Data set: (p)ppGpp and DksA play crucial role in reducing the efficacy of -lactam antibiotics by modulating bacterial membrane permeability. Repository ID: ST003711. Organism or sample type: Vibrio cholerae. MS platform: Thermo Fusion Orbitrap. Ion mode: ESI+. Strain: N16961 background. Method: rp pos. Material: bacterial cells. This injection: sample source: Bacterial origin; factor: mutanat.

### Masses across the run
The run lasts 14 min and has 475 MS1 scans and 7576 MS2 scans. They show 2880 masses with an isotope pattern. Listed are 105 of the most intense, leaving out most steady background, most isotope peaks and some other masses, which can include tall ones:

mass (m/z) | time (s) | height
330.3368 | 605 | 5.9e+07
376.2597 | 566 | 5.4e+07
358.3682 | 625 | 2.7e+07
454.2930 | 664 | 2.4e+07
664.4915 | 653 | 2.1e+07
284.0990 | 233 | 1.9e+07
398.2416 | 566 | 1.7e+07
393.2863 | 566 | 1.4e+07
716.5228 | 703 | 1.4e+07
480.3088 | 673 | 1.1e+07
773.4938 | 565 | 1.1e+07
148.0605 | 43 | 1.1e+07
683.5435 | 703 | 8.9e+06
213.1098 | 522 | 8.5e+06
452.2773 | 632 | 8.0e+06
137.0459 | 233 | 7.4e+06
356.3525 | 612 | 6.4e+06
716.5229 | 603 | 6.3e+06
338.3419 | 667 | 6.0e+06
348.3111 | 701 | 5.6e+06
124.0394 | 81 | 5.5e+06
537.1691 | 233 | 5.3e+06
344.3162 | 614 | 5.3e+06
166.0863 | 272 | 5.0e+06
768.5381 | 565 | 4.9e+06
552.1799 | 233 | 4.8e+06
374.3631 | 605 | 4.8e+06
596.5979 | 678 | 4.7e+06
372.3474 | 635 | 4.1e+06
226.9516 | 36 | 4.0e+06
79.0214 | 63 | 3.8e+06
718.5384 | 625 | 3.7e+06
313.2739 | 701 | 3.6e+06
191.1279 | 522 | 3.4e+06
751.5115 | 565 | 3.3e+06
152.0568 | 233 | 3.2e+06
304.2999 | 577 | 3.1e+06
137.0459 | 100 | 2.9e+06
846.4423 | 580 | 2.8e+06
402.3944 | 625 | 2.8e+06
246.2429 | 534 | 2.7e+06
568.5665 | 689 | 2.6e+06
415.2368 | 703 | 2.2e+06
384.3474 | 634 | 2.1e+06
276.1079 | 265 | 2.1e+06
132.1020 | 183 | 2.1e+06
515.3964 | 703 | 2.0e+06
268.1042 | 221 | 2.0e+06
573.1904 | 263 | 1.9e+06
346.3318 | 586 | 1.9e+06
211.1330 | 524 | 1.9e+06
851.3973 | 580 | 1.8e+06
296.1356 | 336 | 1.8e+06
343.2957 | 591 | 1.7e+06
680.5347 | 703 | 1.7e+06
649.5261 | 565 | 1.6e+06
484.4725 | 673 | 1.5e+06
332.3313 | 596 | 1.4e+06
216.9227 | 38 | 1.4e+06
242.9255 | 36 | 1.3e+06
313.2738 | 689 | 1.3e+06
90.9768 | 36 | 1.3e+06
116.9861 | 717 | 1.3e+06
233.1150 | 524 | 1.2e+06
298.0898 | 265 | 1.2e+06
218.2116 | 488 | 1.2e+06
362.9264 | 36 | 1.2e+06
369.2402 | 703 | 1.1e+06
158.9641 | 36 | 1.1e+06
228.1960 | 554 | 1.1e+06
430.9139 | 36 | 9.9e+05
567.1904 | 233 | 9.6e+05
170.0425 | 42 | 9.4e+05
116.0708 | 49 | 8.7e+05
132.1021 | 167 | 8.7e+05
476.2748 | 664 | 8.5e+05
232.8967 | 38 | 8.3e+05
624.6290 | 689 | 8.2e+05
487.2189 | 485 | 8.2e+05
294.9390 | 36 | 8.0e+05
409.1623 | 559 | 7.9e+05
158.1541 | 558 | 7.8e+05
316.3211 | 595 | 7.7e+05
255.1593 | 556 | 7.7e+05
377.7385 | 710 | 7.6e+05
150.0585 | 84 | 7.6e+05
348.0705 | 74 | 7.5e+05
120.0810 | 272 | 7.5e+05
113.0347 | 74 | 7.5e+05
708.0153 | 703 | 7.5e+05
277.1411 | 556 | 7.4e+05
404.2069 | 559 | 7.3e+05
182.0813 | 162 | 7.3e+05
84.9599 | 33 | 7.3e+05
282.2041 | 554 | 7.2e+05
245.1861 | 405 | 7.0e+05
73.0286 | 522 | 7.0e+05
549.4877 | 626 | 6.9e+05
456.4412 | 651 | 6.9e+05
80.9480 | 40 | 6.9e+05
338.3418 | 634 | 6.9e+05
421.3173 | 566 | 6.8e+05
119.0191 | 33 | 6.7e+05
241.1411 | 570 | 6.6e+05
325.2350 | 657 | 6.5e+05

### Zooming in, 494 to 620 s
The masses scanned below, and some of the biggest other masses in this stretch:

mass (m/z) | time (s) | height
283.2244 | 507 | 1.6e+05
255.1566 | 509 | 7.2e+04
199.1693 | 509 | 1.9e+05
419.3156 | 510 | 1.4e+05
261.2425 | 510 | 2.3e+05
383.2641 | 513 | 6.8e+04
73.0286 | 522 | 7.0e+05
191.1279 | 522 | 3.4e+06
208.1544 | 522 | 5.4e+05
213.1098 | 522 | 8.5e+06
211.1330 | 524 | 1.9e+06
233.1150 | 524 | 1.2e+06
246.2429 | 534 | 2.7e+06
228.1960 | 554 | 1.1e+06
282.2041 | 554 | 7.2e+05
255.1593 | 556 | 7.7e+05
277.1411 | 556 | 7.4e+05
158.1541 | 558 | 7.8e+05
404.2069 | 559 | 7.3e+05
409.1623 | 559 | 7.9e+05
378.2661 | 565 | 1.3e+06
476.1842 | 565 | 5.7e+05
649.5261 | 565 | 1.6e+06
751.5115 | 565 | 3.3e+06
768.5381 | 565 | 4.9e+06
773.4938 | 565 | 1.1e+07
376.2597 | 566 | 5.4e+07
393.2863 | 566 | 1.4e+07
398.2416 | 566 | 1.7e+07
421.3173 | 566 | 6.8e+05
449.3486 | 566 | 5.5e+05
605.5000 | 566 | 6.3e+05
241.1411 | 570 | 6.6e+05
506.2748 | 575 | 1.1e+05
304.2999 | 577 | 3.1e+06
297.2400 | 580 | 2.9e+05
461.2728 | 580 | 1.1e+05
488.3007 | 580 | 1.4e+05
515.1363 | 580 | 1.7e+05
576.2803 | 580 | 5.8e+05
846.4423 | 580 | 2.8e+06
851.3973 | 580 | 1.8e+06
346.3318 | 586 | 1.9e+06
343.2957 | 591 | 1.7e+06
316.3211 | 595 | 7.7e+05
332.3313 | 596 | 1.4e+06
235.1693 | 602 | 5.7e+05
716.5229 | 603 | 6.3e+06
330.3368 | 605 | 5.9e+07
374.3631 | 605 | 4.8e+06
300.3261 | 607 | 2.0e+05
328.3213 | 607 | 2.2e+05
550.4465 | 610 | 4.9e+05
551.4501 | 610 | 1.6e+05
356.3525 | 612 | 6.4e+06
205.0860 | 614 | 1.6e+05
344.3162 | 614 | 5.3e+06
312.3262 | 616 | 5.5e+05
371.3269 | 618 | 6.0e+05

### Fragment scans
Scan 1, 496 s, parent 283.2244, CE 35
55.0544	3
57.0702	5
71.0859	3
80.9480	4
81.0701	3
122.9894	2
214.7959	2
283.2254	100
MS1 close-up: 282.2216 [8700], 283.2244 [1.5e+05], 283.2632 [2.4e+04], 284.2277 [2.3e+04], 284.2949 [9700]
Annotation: Ion C15H32NaO3+, likely [M+Na]+ of C15H32O3; structure open. Likely class: Organooxygen compounds. This ion alone may not settle the call.
Fragment ions: 55.0544 C4H7+ | 57.0702 C4H9+ | 71.0859 C5H11+ | 81.0701 C6H9+ | 283.2254 C15H32NaO3+ (precursor)

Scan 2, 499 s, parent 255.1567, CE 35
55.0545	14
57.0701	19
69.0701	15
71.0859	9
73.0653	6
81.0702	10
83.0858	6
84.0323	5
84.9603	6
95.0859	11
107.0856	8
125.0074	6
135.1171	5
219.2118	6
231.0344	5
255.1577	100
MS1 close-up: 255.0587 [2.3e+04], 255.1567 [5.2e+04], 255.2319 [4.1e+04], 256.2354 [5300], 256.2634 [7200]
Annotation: Composition C12H24NaO4+; not identified further. This ion alone may not settle the call.
Fragment ions: 55.0545 C4H7+ | 57.0701 C4H9+ | 69.0701 C5H9+ | 71.0859 C5H11+ | 73.0653 C4H9O+ | 81.0702 C6H9+ | 83.0858 C6H11+ | 95.0859 C7H11+ | 107.0856 C8H11+ | 135.1171 C10H15+ | 255.1577 C12H24NaO4+ (precursor)

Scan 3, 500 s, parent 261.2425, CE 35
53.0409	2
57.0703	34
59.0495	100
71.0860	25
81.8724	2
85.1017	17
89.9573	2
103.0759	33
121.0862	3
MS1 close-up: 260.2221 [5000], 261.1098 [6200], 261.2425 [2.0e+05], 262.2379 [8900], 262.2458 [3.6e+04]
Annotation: Ion C15H33O3+, likely [M+H]+ of C15H32O3; structure open.
Fragment ions: 57.0703 C4H9+ | 59.0495 C3H7O+ | 71.0860 C5H11+ | 85.1017 C6H13+ | 103.0759 C5H11O2+
Possible structures for C15H32O3 [M+H]+ (probability): 1-[2-(2-methoxyethoxy)ethoxy]decane, CCCCCCCCCCOCCOCCOC: 45% | something else: 55%

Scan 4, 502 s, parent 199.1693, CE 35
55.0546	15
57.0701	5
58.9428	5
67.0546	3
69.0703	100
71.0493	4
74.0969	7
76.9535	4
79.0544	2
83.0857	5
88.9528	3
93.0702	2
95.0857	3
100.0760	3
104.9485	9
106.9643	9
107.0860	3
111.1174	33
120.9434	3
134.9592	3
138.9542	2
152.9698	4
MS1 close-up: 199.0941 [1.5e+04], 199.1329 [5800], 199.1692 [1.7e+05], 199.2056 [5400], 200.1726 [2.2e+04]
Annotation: Composition C12H23O2+; not identified further.
Fragment ions: 55.0546 C4H7+ | 57.0701 C4H9+ | 69.0703 C5H9+ | 71.0493 C4H7O+ | 83.0857 C6H11+ | 111.1174 C8H15+ loss of C4H8O2

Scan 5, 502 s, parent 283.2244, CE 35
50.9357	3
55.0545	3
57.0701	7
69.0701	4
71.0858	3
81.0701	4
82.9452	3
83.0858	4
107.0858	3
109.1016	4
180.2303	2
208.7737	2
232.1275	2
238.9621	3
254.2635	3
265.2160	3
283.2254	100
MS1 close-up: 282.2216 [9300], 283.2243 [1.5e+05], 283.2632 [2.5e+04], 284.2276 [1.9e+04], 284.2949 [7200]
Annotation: Ion C15H32NaO3+, likely [M+Na]+ of C15H32O3; structure open. Likely class: Organooxygen compounds. This ion alone may not settle the call.
Fragment ions: 55.0545 C4H7+ | 57.0701 C4H9+ | 69.0701 C5H9+ | 71.0858 C5H11+ | 81.0701 C6H9+ | 83.0858 C6H11+ | 107.0858 C8H11+ | 109.1016 C8H13+ | 265.2160 C15H30NaO2+ loss of H2O | 283.2254 C15H32NaO3+ (precursor)

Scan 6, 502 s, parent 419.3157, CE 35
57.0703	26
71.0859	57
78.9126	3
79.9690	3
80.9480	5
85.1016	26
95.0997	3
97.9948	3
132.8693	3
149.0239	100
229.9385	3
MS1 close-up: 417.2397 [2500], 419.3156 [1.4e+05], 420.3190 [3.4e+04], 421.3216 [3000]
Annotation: Formula C26H42O4 ([M+H]+), rings plus double bonds: 6. No structure assigned.
Fragment ions: 57.0703 C4H9+ | 71.0859 C5H11+ | 85.1016 C6H13+ | 149.0239 C8H5O3+

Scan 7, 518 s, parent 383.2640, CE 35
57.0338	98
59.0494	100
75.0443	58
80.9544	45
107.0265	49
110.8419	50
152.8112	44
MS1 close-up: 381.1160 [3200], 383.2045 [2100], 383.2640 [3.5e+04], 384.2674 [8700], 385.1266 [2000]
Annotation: Tentative composition C18H39O8+.
Fragment ions: 57.0338 C3H5O+ | 59.0494 C3H7O+ | 75.0443 C3H7O2+
Possible structures for C18H38O8 [M+H]+ (probability): CC(O)COC(C)COCC(COCC(C)OC(C)CO)OCC(C)O: 43% | something else: 57%

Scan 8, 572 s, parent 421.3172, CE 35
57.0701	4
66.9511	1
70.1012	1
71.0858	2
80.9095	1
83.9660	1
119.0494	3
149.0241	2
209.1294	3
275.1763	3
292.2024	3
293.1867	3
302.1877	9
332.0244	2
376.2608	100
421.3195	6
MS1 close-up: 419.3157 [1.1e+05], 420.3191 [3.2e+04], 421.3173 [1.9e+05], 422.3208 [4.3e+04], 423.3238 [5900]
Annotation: Formula candidates: C23H41N4O3+ 0.86. The first would be C23H40N4O3 as [M+H]+. Assuming C23H41N4O3+: assigned ions: 376.2608 C21H34N3O3+, 57.0701 C4H9+. Losses from the precursor: C2H7N to 376.2608.

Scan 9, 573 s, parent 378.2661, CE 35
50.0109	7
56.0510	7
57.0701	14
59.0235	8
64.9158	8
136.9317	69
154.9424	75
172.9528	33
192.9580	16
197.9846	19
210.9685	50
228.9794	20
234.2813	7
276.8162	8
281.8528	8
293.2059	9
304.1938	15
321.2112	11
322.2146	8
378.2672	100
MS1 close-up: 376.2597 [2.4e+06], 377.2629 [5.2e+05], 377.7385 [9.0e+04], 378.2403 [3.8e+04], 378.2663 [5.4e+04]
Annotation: Tentative composition C21H34N3O3+. What was isolated is the M+2 isotope of that ion. The spectrum may be mixed.

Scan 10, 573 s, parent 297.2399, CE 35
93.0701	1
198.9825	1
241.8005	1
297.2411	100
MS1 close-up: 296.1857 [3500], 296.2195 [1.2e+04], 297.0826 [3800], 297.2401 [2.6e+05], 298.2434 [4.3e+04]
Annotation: Composition C16H34NaO3+; not identified further. This ion alone may not settle the call.

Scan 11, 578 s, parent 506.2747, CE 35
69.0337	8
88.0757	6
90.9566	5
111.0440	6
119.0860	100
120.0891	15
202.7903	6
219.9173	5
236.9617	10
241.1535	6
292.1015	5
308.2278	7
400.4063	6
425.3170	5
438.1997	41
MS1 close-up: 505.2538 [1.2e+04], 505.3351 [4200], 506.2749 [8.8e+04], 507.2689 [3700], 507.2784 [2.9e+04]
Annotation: Tentative composition C27H40NO8+. This ion alone may not settle the call.
Fragment ions: 69.0337 C4H5O+ | 88.0757 C4H10NO+ | 111.0440 C6H7O2+ | 119.0860 C9H11+

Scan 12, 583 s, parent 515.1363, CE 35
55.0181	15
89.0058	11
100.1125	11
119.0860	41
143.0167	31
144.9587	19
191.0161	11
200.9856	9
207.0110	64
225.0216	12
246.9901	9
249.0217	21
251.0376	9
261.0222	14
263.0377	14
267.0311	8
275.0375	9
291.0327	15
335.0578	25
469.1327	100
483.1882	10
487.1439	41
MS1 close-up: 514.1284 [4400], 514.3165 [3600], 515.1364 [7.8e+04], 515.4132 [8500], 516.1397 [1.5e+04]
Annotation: Losses from the precursor: CO to 487.1439, CH2O2 to 469.1327. Fragments with one fitting formula: 119.0860 C9H11+, 100.1125 C6H14N+, 55.0181 C3H3O+.

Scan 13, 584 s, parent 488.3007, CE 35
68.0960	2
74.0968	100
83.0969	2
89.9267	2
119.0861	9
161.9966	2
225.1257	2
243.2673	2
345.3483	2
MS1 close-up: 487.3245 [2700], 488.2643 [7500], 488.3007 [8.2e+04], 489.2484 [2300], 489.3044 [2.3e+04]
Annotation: Tentative composition C28H42NO6+. Likely class: Prenol lipids.
Fragment ions: 74.0968 C4H12N+ | 119.0861 C9H11+

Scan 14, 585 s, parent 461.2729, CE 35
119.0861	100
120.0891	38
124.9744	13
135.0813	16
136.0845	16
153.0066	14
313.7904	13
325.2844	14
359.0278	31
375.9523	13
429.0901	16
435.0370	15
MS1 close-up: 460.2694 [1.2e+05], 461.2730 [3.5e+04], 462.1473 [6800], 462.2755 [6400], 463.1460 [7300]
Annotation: Fragments with one fitting formula: 135.0813 C9H11O+, 119.0861 C9H11+.

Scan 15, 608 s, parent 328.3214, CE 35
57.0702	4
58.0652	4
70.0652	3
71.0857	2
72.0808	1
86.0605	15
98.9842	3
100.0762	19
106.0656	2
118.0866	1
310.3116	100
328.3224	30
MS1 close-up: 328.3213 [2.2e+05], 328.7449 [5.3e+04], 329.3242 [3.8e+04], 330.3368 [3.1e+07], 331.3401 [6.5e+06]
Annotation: Ion C20H42NO2+, likely [M+H]+ of C20H41NO2; structure open.
Fragment ions: 86.0605 C4H8NO+ | 100.0762 C5H10NO+ | 310.3116 C20H40NO+ loss of H2O | 328.3224 C20H42NO2+ (precursor)

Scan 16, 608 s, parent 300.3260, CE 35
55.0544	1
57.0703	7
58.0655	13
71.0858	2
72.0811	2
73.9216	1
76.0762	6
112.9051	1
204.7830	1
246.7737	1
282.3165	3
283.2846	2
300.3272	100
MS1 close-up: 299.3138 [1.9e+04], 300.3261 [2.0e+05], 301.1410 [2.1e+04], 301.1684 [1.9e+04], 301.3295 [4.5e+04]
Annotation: Ion C19H42NO+, likely [M+H]+ of C19H41NO; structure open.
Fragment ions: 55.0544 C4H7+ | 57.0703 C4H9+ | 58.0655 C3H8N+ | 71.0858 C5H11+ | 72.0811 C4H10N+ | 76.0762 C3H10NO+ | 282.3165 C19H40N+ loss of H2O | 300.3272 C19H42NO+ (precursor)

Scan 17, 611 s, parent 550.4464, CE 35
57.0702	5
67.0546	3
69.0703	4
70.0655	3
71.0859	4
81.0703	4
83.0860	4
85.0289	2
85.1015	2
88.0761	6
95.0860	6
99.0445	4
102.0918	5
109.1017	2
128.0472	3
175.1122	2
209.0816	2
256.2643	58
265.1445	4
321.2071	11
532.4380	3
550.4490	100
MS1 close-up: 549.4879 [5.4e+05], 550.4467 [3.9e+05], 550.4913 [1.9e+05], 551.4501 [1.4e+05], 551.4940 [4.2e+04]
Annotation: Tentative composition C33H60NO5+.
Fragment ions: 57.0702 C4H9+ | 67.0546 C5H7+ | 69.0703 C5H9+ | 70.0655 C4H8N+ | 71.0859 C5H11+ | 81.0703 C6H9+ | 83.0860 C6H11+ | 85.0289 C4H5O2+ | 88.0761 C4H10NO+ | 95.0860 C7H11+ | 99.0445 C5H7O2+ | 102.0918 C5H12NO+ | 175.1122 C12H15O+ | 256.2643 C16H34NO+ | 265.1445 C15H21O4+ | 321.2071 C19H29O4+ | 532.4380 C33H58NO4+ loss of H2O | 550.4490 C33H60NO5+ (precursor)

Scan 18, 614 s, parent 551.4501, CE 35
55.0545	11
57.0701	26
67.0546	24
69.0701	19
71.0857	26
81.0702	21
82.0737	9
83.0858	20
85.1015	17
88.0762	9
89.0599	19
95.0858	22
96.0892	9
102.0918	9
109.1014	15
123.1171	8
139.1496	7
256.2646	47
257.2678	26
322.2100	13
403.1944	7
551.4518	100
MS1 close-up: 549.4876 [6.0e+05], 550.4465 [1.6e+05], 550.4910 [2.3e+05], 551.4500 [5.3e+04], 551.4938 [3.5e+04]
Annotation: Fragments with one fitting formula: 123.1171 C9H15+, 109.1014 C8H13+, 102.0918 C5H12NO+, 95.0858 C7H11+, 89.0599 C4H9O2+, 88.0762 C4H10NO+, 85.1015 C6H13+, 83.0858 C6H11+, 81.0702 C6H9+, 71.0857 C5H11+, 69.0701 C5H9+, 67.0546 C5H7+, 57.0701 C4H9+, 55.0545 C4H7+. Commonly read as 89.0599 (polyethylene glycol unit), though other structures fit. The spectrum may be mixed.

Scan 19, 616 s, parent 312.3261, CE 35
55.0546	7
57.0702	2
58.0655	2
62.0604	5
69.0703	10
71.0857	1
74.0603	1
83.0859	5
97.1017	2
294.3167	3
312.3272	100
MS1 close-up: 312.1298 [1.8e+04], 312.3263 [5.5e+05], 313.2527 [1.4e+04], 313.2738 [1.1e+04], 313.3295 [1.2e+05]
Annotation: Composition C20H42NO+; not identified further. Likely class: Organonitrogen compounds.
Fragment ions: 55.0546 C4H7+ | 57.0702 C4H9+ | 58.0655 C3H8N+ | 62.0604 C2H8NO+ | 69.0703 C5H9+ | 71.0857 C5H11+ | 74.0603 C3H8NO+ | 83.0859 C6H11+ | 97.1017 C7H13+ | 294.3167 C20H40N+ loss of H2O | 312.3272 C20H42NO+ (precursor)

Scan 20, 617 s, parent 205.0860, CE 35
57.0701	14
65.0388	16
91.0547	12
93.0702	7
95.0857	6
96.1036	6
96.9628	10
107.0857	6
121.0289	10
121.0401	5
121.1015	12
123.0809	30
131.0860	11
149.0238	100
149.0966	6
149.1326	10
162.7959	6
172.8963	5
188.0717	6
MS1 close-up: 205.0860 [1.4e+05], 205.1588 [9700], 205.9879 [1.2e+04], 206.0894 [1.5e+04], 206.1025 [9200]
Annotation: Composition C12H13O3+; not identified further. Likely class: Benzene and substituted derivatives.
Fragment ions: 57.0701 C4H9+ | 65.0388 C5H5+ | 91.0547 C7H7+ | 93.0702 C7H9+ | 107.0857 C8H11+ loss of C4H2O3 | 121.0289 C7H5O2+ loss of C5H8O | 121.1015 C9H13+ loss of C3O3 | 123.0809 C8H11O+ loss of C4H2O2 | 131.0860 C10H11+ loss of C2H2O3 | 149.0238 C8H5O3+ loss of C4H8 | 149.0966 C10H13O+ loss of C2O2

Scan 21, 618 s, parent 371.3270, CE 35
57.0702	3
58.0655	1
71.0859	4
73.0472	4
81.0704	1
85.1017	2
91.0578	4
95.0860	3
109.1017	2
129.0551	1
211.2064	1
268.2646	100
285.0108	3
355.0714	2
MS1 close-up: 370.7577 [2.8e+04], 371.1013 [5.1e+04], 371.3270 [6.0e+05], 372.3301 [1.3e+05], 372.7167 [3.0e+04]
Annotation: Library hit: Myristamidopropyl betaine; C21H43N2O3; [M]+; CCCCCCCCCCCCCC(=O)NCCC[N+](C)(C)CC(=O)O. Branching and double-bond position are not determined by this spectrum.
Fragment ions: 57.0702 C4H9+ | 71.0859 C5H11+ | 81.0704 C6H9+ | 85.1017 C6H13+ | 95.0860 C7H11+ | 109.1017 C8H13+ | 268.2646 C17H34NO+

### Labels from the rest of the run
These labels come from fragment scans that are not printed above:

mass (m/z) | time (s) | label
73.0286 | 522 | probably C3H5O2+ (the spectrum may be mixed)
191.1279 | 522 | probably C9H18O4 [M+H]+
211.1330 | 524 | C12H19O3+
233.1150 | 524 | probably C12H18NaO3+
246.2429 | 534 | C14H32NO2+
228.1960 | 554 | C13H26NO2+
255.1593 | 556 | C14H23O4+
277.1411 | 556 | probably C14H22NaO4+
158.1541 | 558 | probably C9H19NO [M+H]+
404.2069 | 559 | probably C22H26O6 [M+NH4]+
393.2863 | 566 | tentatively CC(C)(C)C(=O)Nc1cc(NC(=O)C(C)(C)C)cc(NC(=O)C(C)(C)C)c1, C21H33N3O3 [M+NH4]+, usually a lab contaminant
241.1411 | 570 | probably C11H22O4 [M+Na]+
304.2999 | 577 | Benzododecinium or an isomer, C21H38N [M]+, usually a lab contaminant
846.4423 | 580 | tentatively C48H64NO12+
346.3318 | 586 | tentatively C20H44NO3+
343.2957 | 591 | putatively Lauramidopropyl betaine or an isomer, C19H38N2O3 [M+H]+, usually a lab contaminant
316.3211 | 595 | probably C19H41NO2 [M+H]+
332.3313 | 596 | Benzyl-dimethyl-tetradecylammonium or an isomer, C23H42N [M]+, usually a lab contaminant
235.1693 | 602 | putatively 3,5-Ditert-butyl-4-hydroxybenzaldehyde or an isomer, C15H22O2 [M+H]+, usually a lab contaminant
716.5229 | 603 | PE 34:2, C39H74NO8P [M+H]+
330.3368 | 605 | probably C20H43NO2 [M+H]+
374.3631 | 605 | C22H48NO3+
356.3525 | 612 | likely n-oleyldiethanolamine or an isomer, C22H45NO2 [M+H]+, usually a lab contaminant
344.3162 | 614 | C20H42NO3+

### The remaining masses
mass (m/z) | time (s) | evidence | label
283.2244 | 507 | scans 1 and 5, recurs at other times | probably C15H32O3 [M+Na]+ (perhaps background, or a peak's tail)
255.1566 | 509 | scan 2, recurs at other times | probably C12H24NaO4+ (perhaps background, or a peak's tail)
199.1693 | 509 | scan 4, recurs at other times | C12H23O2+ (perhaps background, or a peak's tail)
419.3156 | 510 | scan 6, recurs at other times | probably C26H42O4 [M+H]+ (perhaps background, or a peak's tail)
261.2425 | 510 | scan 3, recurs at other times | probably C15H32O3 [M+H]+ (perhaps background, or a peak's tail)
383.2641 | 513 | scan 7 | tentatively C18H39O8+
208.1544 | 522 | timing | probably [M+NH4]+ of the molecule that gives 191.1279 (C9H18O4)
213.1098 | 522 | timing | probably [M+Na]+ of the molecule that gives 191.1279 (C9H18O4)
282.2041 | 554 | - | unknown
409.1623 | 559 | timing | probably [M+Na]+ of the molecule that gives 404.2069 (C22H26O6)
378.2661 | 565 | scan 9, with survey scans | probably an isotope peak of 376.2597
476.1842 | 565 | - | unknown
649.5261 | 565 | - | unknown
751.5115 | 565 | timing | probably [2M+H]+ of the molecule that gives 393.2863 (C21H33N3O3), usually a lab contaminant
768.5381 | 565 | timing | probably [2M+NH4]+ of the molecule that gives 393.2863 (C21H33N3O3), usually a lab contaminant
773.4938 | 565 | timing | probably [2M+Na]+ of the molecule that gives 393.2863 (C21H33N3O3), usually a lab contaminant
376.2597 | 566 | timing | probably [M+H]+ of the molecule that gives 393.2863 (C21H33N3O3), usually a lab contaminant
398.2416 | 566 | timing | probably [M+Na]+ of the molecule that gives 393.2863 (C21H33N3O3), usually a lab contaminant
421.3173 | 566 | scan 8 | unknown
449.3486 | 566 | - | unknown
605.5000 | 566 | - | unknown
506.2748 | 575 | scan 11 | tentatively C27H40NO8+
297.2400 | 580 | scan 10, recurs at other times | probably C16H34NaO3+ (perhaps background, or a peak's tail)
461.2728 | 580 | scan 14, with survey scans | probably an isotope peak of 460.2693
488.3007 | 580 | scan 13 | tentatively C28H42NO6+
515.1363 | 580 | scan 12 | unknown
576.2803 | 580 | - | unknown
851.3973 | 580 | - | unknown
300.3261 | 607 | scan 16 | probably C19H41NO [M+H]+
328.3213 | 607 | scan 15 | probably C20H41NO2 [M+H]+
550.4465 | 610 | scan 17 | tentatively C33H60NO5+
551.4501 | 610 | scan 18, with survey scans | probably an isotope peak of 550.4465
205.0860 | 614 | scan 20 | C12H13O3+
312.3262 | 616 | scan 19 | C20H42NO+
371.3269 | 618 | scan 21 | putatively Myristamidopropyl betaine or an isomer, C21H43N2O3 [M]+, usually a lab contaminant

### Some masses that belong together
- At 522 s, 3 masses probably come from one molecule, C9H18O4: 191.1279 [M+H]+, 213.1098 [M+Na]+ and 208.1544 [M+NH4]+.
- At 559 s, 2 masses probably come from one molecule, C22H26O6: 404.2069 [M+NH4]+ and 409.1623 [M+Na]+.
- At 566 s, 6 masses probably come from one molecule, tentatively CC(C)(C)C(=O)Nc1cc(NC(=O)C(C)(C)C)cc(NC(=O)C(C)(C)C)c1 (C21H33N3O3), usually a lab contaminant: 393.2863 [M+NH4]+, 376.2597 [M+H]+, 398.2416 [M+Na]+, 751.5115 [2M+H]+, 773.4938 [2M+Na]+ and 768.5381 [2M+NH4]+.